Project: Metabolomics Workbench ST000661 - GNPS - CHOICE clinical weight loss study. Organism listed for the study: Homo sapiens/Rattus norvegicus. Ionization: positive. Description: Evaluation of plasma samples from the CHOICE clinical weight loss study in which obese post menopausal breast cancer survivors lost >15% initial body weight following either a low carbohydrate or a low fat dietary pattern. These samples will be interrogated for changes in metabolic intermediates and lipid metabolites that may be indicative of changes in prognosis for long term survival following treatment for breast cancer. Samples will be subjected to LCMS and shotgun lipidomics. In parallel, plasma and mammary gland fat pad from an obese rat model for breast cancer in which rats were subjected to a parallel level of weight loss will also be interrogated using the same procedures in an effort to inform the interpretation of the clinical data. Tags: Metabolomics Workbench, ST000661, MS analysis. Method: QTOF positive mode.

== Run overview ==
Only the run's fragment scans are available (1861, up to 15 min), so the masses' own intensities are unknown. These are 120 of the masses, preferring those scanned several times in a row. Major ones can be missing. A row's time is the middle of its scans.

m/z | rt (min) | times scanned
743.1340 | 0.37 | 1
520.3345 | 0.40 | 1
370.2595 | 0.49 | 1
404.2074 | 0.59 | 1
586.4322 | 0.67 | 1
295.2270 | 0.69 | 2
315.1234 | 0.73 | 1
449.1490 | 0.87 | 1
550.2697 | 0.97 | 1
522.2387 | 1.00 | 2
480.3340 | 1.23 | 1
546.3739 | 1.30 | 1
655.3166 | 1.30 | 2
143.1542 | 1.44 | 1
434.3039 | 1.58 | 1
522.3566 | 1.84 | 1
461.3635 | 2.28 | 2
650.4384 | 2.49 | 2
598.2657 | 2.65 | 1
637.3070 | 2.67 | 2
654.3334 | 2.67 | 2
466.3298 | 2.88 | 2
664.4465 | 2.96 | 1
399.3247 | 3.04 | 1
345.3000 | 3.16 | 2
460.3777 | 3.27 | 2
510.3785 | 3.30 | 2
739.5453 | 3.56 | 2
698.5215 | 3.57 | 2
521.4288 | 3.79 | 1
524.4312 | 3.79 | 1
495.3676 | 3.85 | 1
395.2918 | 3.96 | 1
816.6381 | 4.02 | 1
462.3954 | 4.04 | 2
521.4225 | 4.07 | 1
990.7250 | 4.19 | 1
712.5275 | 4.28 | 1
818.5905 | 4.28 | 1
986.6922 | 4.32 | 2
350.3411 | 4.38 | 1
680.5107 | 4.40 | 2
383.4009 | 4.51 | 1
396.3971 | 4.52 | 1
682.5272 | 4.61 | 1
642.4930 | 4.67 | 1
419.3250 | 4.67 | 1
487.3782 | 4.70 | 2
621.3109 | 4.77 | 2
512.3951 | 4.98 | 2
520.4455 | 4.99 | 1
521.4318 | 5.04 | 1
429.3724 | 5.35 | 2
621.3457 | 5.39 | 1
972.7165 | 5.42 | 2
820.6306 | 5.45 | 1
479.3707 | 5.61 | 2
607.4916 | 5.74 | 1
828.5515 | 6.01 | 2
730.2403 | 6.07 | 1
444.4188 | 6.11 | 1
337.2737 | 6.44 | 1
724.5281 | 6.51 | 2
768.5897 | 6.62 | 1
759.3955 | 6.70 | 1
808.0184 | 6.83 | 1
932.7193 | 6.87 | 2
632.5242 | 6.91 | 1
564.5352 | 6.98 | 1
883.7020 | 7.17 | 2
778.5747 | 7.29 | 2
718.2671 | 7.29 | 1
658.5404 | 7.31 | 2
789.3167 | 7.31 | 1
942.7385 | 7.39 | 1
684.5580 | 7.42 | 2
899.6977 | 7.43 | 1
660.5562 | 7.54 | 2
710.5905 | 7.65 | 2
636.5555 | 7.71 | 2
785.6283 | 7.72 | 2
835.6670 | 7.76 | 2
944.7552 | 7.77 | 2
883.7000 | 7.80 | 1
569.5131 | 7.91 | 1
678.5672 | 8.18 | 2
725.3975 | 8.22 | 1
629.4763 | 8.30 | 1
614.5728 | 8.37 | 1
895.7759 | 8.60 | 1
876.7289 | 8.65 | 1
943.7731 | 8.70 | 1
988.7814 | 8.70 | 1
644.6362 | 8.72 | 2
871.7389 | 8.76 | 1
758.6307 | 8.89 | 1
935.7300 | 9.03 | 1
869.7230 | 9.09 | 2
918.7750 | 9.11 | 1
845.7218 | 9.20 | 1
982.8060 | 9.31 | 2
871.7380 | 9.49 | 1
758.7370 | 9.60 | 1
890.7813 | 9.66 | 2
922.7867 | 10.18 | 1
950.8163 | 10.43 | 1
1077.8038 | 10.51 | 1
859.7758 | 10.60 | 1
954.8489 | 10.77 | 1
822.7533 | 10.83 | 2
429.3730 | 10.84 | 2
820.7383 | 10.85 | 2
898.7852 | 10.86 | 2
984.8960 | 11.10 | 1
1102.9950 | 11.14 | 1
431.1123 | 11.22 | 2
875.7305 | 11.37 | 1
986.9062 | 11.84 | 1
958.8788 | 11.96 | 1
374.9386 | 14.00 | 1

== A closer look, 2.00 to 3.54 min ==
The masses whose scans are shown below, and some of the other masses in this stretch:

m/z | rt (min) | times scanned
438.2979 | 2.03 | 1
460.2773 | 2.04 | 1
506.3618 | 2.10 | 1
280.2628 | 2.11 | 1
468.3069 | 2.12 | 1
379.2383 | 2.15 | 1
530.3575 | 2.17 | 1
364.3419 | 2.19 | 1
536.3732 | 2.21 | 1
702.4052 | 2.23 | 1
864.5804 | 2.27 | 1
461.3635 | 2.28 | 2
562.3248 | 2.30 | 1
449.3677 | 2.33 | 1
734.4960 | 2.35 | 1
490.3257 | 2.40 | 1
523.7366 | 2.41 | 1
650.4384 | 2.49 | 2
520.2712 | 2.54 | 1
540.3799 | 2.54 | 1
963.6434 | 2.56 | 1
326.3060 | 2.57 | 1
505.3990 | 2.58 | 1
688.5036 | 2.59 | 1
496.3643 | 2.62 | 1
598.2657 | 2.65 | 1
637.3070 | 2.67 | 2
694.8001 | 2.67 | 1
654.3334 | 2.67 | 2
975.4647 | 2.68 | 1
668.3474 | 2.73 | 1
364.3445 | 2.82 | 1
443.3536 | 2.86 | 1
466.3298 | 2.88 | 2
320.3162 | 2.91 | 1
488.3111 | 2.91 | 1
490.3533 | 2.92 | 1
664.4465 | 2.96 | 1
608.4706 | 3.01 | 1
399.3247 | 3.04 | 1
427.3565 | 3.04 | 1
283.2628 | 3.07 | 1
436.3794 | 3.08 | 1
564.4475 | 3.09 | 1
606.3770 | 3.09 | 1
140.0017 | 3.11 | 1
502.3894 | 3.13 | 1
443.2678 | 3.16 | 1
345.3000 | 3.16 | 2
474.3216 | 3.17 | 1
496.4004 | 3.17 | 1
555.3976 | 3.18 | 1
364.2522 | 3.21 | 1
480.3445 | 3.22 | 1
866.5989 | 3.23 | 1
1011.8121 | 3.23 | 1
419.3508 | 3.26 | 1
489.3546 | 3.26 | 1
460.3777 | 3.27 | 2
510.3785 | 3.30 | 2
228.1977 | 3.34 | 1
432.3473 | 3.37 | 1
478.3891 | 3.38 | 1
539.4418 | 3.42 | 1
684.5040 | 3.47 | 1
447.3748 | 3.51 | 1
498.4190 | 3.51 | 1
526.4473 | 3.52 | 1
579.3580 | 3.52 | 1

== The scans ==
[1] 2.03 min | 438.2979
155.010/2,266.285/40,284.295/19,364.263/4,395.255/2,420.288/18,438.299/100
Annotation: Lipid LPE O-16:1 (C21H44NO6P, [M+H]+), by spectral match. The chain is known only by its carbons and double bonds.

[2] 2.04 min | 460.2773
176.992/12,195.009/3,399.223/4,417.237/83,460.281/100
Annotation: Appears at about the same time as scan 1, and the two masses fit one molecule, C21H44NO6P, as [M+H]+ there and [M+Na]+ here. Fragment formulas: 417.237 C19H39NaO6P+, 176.992 C3H7NaO5P+. A weak lead: LPE O-16:1, C21H44NO6P, [M+Na]+. (p = 0.53)

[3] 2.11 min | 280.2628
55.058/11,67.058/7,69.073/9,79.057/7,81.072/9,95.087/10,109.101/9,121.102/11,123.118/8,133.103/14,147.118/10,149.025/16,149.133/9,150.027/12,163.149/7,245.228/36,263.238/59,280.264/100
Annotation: Peaks explained: 263.238 C18H31O+, 245.228 C18H29+. Ion formula C18H34NO+; adduct and structure open. (p = 0.97)

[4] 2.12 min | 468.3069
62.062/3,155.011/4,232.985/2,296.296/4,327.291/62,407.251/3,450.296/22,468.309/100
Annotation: Fragments are those of a lysophosphatidylethanolamine. Mass fits LPE 17:0, C22H46NO7P, as [M+H]+. Branching and the place of the chain on the backbone are not determined.

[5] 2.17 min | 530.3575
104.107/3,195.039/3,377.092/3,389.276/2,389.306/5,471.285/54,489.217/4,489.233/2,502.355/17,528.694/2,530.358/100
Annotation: Peaks explained: 471.285 C23H45NaO6P+, 389.306 C25H41O3+, 195.039 C4H13NaO5P+, 104.107 C5H14NO+. Best ion formula, uncertain: C26H54NNaO6P+. (p = 0.90). Likely class: Glycerophospholipids.
Ranked candidates for C26H54NO6P [M+Na]+: CCCCCCCCCCCCCCCCCC1OCC(COP(=O)([O-])OCC[N+](C)(C)C)O1 0.11; other 0.89

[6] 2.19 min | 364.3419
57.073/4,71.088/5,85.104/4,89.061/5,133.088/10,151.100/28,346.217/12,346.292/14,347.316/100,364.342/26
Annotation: Best ion formula, uncertain: C20H46NO4+. The call may need more than this one scan. (p = 0.59).
Ranked candidates for C20H42O4 [M+NH4]+: 2-[2-(2-tetradecoxyethoxy)ethoxy]ethanol, CCCCCCCCCCCCCCOCCOCCOCCO 0.24; other 0.76

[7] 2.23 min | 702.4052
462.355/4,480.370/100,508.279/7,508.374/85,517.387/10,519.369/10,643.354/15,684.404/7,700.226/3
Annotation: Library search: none. No confident formula.

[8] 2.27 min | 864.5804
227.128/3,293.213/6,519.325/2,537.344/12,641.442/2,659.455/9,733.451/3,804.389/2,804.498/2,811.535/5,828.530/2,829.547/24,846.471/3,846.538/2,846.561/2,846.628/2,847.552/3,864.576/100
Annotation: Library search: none. No confident formula. Neutral losses: NH3 to 847.552, H2O + NH3 to 829.547.

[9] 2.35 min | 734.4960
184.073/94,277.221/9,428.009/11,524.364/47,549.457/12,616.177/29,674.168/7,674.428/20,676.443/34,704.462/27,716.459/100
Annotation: Likely formula C38H72NO10P ([M+H]+, ion C38H73NO10P+). (p = 0.72)

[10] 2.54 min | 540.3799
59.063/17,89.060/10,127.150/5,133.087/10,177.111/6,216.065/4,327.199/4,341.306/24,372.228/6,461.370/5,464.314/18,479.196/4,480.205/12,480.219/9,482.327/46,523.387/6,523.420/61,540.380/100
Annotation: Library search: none. No confident formula. Low-mass fragments fit 133.087 C6H13O3+, 89.060 C4H9O2+. Often a marker: 133.087 (polyethylene glycol unit), 89.060 (polyethylene glycol unit); isomers are possible.

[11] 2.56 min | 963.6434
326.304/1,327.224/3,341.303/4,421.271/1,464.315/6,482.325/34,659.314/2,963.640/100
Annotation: Ion formula C46H97N2O14P2+; adduct and structure open. (p = 0.95) Likely class: Glycerophospholipids.

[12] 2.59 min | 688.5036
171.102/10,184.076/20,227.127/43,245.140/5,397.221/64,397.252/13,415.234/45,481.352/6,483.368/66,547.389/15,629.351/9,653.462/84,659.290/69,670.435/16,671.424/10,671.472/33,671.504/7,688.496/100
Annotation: Assigned ions: 653.462 C37H65O9+, 483.368 C28H51O6+, 415.234 C21H35O8+, 227.127 C12H19O4+. Ion formula C37H70NO10+; adduct and structure open. (p = 0.99)

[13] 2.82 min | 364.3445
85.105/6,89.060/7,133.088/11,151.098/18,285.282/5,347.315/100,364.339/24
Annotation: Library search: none. No confident formula. Low-mass fragments fit 89.060 C4H9O2+.

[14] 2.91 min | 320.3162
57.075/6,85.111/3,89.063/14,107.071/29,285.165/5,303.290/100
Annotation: Assigned product ions: 303.290 C18H39O3+, 107.071 C4H11O3+. [M+NH4]+ of C18H38O3; a weak lead is 2-(2-tetradecoxyethoxy)ethanol, CCCCCCCCCCCCCCOCCOCCO or something close to it. (p = 0.61)

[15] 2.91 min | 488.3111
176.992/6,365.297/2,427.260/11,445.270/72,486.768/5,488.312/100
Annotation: Peaks explained: 445.270 C21H43NaO6P+, 427.260 C21H41NaO5P+, 176.992 C3H7NaO5P+. Probably LPE O-18:1, C23H48NO6P, as [M+Na]+. (p = 0.70)

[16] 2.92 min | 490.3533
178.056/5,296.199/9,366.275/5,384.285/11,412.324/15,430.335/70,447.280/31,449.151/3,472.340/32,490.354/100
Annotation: Assigned ions: 472.340 C29H46NO4+, 412.324 C27H42NO2+. Best ion formula, uncertain: C29H48NO5+.

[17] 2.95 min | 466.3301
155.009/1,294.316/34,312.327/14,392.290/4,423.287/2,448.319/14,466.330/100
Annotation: Elutes with scan 15, and together they fit one molecule, C23H48NO6P, as [M+Na]+ there and [M+H]+ here. That would make the ion C23H49NO6P+.

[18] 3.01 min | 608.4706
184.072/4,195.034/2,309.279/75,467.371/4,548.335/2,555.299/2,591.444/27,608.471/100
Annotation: Peaks explained: 591.444 C32H63O9+, 309.279 C20H37O2+. Likely formula C32H62O9 ([M+NH4]+, ion C32H66NO9+). (p = 0.98).
Ranked candidates for C32H62O9 [M+NH4]+: CCCCCCCCC=CCCCCCCCC(=O)OCCOCCOCCOCCOCCOCCOCCO (in silico) 0.16; other 0.84

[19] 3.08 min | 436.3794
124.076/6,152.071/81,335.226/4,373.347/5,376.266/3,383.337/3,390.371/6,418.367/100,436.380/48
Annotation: Fragments: 418.367 C27H48NO2+, 152.071 C8H10NO2+. Ion formula C27H50NO3+; adduct and structure open. (p = 0.99)

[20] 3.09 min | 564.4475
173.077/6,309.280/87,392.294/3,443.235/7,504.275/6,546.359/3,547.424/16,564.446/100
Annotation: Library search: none. Tentative formulas, best first: C30H62NO8+ 0.83. Top candidate: [M+NH4]+ of C30H58O8. If C30H62NO8+: assigned product ions: 547.424 C30H59O8+, 309.280 C20H37O2+.

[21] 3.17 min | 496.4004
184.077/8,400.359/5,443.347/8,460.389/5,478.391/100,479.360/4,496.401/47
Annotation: Peaks explained: 478.391 C29H52NO4+, 400.359 C27H46NO+, 184.077 C12H10NO+. Best ion formula, uncertain: C29H54NO5+. (p = 0.82)

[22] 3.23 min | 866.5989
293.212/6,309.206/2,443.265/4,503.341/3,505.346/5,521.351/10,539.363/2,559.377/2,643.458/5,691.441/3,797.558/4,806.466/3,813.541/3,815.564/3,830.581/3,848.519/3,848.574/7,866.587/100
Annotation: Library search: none. No confident formula. Neutral losses: 2 H2O to 830.581.

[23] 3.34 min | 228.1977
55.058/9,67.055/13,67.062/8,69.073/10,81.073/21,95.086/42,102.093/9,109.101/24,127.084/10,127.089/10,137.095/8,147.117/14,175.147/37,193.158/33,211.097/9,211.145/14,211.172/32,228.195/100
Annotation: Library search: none. No confident formula. Neutral losses: NH3 to 211.172. Low-mass fragments fit 109.101 C8H13+, 95.086 C7H11+.

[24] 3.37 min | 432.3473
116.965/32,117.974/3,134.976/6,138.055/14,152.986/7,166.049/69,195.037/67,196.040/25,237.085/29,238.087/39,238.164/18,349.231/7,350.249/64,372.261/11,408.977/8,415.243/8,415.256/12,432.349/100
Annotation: Best ion formula, uncertain: C27H46NO3+. A better scan would help confirm this.

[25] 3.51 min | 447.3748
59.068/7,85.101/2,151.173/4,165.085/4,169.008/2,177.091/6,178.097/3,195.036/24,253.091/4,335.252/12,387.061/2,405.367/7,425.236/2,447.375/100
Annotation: Best ion formula, uncertain: C29H49O3+. The selected precursor is its M+2 isotope peak.

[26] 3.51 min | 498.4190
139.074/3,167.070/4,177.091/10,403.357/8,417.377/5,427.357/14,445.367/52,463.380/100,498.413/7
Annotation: Likely formula C29H52O5 ([M+NH4]+, ion C29H56NO5+). (p = 0.98)

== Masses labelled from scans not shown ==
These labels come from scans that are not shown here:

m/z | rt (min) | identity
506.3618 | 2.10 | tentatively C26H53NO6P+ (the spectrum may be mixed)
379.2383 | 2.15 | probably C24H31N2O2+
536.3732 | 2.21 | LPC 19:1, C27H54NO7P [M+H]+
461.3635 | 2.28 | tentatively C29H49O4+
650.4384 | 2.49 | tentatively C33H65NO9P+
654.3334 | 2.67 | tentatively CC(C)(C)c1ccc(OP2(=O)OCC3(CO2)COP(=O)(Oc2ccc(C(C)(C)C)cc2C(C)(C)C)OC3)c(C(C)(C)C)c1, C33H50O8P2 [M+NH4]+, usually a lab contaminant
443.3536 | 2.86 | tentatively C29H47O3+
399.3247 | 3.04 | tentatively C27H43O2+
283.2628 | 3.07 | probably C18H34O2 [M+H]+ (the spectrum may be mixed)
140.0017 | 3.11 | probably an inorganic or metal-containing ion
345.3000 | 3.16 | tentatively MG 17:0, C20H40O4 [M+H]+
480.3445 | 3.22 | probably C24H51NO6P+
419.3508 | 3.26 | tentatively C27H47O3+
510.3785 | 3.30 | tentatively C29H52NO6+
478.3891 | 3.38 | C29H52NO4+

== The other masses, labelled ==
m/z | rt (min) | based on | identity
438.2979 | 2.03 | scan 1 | putatively LPE O-16:1, C21H44NO6P [M+H]+
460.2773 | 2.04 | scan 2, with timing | probably [M+Na]+ of the molecule that gives 438.2979 (putatively LPE O-16:1)
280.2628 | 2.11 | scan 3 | C18H34NO+
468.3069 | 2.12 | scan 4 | LPE 17:0, C22H46NO7P [M+H]+
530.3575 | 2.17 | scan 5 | tentatively C26H54NNaO6P+
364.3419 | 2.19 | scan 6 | tentatively C20H46NO4+
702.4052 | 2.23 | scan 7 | unknown
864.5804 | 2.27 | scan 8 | unknown
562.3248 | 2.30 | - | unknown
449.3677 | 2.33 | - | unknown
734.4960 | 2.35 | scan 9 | probably C38H72NO10P [M+H]+
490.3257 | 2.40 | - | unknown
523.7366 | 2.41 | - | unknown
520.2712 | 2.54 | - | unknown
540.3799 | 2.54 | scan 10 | unknown
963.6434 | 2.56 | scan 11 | C46H97N2O14P2+
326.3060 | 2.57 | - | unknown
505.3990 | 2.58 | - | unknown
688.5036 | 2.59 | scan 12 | C37H70NO10+
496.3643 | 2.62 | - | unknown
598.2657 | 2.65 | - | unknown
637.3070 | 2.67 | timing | probably [M+H]+ of the molecule that gives 654.3334 (C33H50O8P2), usually a lab contaminant
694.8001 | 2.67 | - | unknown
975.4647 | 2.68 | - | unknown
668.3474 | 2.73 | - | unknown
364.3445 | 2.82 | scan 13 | unknown
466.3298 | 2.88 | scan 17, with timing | probably [M+H]+ of the molecule that gives 488.3111 (likely LPE O-18:1)
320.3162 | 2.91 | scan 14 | tentatively 2-(2-tetradecoxyethoxy)ethanol or an isomer, C18H38O3 [M+NH4]+, usually a lab contaminant
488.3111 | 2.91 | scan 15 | likely LPE O-18:1, C23H48NO6P [M+Na]+
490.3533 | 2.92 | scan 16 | tentatively C29H48NO5+
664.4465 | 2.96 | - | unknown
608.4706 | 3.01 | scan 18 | probably C32H62O9 [M+NH4]+
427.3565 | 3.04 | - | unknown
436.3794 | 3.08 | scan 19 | C27H50NO3+
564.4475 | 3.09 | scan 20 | unknown
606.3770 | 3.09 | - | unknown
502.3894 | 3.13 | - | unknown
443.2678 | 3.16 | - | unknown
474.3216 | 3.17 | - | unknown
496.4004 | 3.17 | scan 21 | tentatively C29H54NO5+
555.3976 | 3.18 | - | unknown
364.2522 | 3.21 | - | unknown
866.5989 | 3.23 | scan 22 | unknown
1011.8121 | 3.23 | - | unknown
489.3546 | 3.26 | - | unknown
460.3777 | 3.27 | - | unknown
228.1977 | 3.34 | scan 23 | unknown
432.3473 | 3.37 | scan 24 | tentatively C27H46NO3+
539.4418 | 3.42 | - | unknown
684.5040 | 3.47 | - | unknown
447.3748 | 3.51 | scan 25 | perhaps an isotope peak of C29H49O3+
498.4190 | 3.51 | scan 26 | probably C29H52O5 [M+NH4]+
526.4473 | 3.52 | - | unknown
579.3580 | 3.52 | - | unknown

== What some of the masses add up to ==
- At 2.03 min, 2 masses probably come from one molecule, putatively LPE O-16:1 (C21H44NO6P): 438.2979 [M+H]+ and 460.2773 [M+Na]+.
- At 2.67 min, 2 masses probably come from one molecule, tentatively CC(C)(C)c1ccc(OP2(=O)OCC3(CO2)COP(=O)(Oc2ccc(C(C)(C)C)cc2C(C)(C)C)OC3)c(C(C)(C)C)c1 (C33H50O8P2), usually a lab contaminant: 654.3334 [M+NH4]+ and 637.3070 [M+H]+.
- At 2.91 min, 2 masses probably come from one molecule, likely LPE O-18:1 (C23H48NO6P): 488.3111 [M+Na]+ and 466.3298 [M+H]+.